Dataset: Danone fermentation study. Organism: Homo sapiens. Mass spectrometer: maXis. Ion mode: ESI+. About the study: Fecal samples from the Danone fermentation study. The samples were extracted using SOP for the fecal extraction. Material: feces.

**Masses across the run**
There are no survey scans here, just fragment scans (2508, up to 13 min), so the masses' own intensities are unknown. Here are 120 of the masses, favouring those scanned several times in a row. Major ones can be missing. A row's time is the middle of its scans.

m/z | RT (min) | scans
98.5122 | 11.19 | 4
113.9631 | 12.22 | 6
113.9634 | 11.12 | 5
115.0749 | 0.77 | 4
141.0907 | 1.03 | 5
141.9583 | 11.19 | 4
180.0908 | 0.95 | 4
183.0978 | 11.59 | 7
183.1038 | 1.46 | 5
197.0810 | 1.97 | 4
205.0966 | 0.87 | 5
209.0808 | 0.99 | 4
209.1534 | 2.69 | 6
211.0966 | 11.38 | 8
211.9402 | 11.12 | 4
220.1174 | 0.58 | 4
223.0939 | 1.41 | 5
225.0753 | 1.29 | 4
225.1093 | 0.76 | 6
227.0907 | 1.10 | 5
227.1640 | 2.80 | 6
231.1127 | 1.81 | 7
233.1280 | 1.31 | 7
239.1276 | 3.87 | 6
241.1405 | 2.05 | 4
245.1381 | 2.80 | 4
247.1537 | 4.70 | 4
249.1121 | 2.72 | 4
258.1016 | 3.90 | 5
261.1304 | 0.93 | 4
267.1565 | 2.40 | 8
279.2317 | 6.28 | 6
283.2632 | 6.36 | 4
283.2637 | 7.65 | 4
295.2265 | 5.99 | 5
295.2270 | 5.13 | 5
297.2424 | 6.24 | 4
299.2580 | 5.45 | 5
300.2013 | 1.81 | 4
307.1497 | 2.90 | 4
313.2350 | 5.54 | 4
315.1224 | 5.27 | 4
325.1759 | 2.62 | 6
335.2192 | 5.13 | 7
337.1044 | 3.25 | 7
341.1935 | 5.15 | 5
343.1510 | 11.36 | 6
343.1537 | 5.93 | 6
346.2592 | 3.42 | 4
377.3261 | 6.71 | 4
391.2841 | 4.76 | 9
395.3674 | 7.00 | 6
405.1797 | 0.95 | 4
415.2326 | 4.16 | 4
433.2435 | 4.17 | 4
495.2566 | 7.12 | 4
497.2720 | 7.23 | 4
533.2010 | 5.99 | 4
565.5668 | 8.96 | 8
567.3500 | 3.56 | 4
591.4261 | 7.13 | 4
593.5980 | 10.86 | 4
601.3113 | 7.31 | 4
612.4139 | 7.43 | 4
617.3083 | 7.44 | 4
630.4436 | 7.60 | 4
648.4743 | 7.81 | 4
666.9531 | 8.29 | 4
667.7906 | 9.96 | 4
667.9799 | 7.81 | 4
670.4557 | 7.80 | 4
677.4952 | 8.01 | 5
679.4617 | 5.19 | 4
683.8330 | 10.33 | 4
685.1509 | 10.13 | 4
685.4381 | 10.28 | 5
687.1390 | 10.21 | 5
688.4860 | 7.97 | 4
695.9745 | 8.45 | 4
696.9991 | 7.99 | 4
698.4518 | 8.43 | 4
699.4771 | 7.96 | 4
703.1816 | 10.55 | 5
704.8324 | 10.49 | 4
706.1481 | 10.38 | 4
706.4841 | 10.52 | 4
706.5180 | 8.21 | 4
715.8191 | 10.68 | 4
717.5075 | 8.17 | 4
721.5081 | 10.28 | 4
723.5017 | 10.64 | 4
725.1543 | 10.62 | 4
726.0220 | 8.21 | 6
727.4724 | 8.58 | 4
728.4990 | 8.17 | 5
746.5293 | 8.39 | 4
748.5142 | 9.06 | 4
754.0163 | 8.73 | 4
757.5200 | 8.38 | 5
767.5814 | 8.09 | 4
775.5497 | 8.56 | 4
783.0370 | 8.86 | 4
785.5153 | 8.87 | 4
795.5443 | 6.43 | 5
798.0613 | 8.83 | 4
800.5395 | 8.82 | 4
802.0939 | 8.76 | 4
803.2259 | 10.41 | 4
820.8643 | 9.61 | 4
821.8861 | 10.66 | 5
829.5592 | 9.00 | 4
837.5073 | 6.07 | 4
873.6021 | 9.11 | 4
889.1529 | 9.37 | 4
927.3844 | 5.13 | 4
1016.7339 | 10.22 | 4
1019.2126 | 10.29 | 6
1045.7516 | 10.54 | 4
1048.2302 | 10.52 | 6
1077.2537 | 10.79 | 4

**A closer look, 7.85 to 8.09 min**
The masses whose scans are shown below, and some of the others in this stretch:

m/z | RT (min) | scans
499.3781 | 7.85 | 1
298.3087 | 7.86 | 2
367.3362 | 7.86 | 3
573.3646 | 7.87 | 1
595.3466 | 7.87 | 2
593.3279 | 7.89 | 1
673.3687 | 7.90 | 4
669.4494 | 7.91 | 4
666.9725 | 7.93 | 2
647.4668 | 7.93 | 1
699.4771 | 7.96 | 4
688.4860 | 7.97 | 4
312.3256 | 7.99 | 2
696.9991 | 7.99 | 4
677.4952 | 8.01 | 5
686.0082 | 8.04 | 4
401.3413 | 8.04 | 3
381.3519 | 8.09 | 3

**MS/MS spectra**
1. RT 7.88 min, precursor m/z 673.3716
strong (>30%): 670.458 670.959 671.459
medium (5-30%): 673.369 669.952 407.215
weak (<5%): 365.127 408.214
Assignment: Tentative composition C39H54NaO8+. Another ion of the same compound would help confirm this. Much of the strong signal is not assigned to this ion.

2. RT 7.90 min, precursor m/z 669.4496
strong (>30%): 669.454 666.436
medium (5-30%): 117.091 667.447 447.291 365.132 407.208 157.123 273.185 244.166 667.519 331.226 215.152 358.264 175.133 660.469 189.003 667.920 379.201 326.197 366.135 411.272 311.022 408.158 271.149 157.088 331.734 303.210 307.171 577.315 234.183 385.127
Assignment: Low-mass fragments fit 157.123 C9H17O2+, 117.091 C6H13O2+. No confident formula. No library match.

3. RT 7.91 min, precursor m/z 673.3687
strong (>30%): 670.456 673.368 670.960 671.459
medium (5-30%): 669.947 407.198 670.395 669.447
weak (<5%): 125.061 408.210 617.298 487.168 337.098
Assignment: Tentative composition C39H54NaO8+. Another ion of the same compound would help confirm this. Much of the strong signal is not assigned to this ion.

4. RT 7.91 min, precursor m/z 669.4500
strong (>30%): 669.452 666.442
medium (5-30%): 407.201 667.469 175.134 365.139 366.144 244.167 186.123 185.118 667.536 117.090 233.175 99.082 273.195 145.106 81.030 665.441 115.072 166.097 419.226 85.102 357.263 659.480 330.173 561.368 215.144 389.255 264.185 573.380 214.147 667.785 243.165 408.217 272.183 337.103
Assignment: Low-mass fragments fit 166.097 C8H12N3O+, 85.102 C6H13+. No confident formula. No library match.

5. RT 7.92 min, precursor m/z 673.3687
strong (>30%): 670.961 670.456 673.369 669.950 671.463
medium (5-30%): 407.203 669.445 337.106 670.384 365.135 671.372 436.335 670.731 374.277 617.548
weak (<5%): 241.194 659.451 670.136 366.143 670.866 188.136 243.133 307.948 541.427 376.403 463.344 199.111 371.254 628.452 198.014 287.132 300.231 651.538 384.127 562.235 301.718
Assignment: Tentative composition C39H54NaO8+. Another ion of the same compound would help confirm this. Much of the strong signal is not assigned to this ion.

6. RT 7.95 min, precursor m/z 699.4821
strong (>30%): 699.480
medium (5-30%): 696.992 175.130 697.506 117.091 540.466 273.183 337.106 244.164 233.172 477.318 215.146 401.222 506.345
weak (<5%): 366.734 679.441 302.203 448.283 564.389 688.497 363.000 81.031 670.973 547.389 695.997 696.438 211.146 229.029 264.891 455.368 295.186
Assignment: Tentative composition C40H68NaO8+. Another ion of the same compound would help confirm this.

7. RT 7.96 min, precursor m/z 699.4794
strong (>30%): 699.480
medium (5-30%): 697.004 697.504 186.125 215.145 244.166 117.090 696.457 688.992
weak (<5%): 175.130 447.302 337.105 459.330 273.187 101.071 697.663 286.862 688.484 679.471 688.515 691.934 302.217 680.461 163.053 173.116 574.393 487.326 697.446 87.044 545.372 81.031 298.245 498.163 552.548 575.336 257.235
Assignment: Tentative composition C40H68NaO8+. Another ion of the same compound would help confirm this.

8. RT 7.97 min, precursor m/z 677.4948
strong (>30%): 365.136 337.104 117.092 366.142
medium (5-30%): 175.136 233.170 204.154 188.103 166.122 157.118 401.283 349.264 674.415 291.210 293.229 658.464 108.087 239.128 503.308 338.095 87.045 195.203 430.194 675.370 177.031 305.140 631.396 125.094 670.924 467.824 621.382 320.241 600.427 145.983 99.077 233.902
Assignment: Tentative composition C40H69O8+. This scan alone may not settle the call.

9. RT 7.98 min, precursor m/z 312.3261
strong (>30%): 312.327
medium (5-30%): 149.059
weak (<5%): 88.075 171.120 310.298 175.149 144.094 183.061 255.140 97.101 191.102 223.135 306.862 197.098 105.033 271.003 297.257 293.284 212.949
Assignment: Ion formula C20H42NO+; adduct and structure open. This scan alone may not settle the call.

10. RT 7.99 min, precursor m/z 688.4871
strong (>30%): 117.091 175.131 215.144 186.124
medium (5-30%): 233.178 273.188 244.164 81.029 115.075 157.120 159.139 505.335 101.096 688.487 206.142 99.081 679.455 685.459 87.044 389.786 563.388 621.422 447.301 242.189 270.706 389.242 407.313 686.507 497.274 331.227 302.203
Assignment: Low-mass fragments fit 117.091 C6H13O2+, 115.075 C6H11O2+, 101.096 C6H13O+, 99.081 C6H11O+, 87.044 C4H7O2+. No confident formula. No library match.

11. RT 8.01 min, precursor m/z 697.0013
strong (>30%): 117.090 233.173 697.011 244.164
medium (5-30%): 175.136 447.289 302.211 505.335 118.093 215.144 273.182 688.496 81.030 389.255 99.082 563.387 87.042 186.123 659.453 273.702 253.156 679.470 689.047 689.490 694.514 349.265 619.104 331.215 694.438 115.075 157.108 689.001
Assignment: Low-mass fragments fit 157.108 C6H13N4O+, 115.075 C6H11O2+. No confident formula. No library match.

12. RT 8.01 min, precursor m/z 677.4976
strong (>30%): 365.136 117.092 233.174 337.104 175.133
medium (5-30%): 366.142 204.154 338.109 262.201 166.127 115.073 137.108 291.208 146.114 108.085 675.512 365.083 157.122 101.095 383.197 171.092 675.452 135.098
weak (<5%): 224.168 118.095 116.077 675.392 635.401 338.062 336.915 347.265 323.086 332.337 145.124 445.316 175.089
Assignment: Tentative composition C40H69O8+. This scan alone may not settle the call.

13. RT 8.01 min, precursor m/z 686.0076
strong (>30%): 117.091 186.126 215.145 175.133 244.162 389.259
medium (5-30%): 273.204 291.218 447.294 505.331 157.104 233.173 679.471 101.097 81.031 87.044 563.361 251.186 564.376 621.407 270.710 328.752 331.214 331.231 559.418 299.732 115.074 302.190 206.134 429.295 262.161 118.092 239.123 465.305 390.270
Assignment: Low-mass fragments fit 117.091 C6H13O2+, 87.044 C4H7O2+. No confident formula. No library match.

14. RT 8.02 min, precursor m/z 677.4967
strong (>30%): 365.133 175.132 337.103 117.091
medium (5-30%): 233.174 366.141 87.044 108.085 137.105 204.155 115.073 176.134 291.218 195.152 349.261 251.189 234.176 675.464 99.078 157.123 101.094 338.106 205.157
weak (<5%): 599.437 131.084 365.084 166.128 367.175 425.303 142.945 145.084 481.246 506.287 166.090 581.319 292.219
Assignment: Tentative composition C40H69O8+. This scan alone may not settle the call.

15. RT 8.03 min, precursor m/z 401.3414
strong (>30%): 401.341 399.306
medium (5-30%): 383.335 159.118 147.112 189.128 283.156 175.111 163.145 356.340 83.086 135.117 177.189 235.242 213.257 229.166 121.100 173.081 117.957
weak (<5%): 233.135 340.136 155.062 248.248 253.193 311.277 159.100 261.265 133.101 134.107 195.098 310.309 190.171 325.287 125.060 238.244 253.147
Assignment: Ion formula C27H45O2+; adduct and structure open.

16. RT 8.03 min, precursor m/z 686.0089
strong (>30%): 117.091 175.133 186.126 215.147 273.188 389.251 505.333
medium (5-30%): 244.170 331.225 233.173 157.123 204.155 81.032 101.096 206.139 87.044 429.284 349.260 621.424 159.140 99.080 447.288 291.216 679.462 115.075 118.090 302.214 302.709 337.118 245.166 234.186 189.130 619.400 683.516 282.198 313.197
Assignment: Low-mass fragments fit 117.091 C6H13O2+, 115.075 C6H11O2+, 101.096 C6H13O+, 99.080 C6H11O+, 87.044 C4H7O2+. No confident formula. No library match.

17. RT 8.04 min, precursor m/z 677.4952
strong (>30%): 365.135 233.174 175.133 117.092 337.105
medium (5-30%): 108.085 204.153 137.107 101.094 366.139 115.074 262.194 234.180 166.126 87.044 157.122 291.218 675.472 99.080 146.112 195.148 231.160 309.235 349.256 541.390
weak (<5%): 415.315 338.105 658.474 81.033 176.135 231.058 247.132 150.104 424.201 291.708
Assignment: Tentative composition C40H69O8+. This scan alone may not settle the call.

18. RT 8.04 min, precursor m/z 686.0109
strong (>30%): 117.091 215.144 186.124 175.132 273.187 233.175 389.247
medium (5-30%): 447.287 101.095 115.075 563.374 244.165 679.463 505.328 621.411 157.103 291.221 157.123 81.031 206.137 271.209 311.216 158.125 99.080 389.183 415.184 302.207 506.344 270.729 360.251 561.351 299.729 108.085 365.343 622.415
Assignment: Low-mass fragments fit 117.091 C6H13O2+, 99.080 C6H11O+. No confident formula. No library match.

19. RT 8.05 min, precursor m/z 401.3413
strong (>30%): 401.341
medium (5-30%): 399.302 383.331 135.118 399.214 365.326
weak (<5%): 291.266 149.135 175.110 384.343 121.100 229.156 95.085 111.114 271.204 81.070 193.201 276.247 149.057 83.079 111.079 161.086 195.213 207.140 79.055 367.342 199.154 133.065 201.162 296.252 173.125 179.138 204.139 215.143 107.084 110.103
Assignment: Likely formula C27H44O2 ([M+H]+, ion C27H45O2+).

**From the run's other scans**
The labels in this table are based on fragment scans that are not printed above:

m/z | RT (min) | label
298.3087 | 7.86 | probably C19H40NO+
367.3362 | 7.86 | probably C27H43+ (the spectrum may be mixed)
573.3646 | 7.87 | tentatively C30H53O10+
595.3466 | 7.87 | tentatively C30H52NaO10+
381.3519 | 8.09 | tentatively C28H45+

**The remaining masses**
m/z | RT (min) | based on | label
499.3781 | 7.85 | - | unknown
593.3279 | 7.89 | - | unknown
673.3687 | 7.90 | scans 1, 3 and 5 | tentatively C39H54NaO8+ (the spectrum may be mixed)
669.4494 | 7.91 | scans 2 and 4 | unknown
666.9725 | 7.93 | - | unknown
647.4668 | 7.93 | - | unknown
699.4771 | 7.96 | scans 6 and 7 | tentatively C40H68NaO8+
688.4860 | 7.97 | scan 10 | unknown
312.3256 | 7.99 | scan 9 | probably C20H42NO+
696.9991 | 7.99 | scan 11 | unknown
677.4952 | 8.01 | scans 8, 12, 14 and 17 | tentatively C40H69O8+
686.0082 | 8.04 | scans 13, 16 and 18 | unknown
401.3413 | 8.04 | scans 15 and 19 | probably C27H44O2 [M+H]+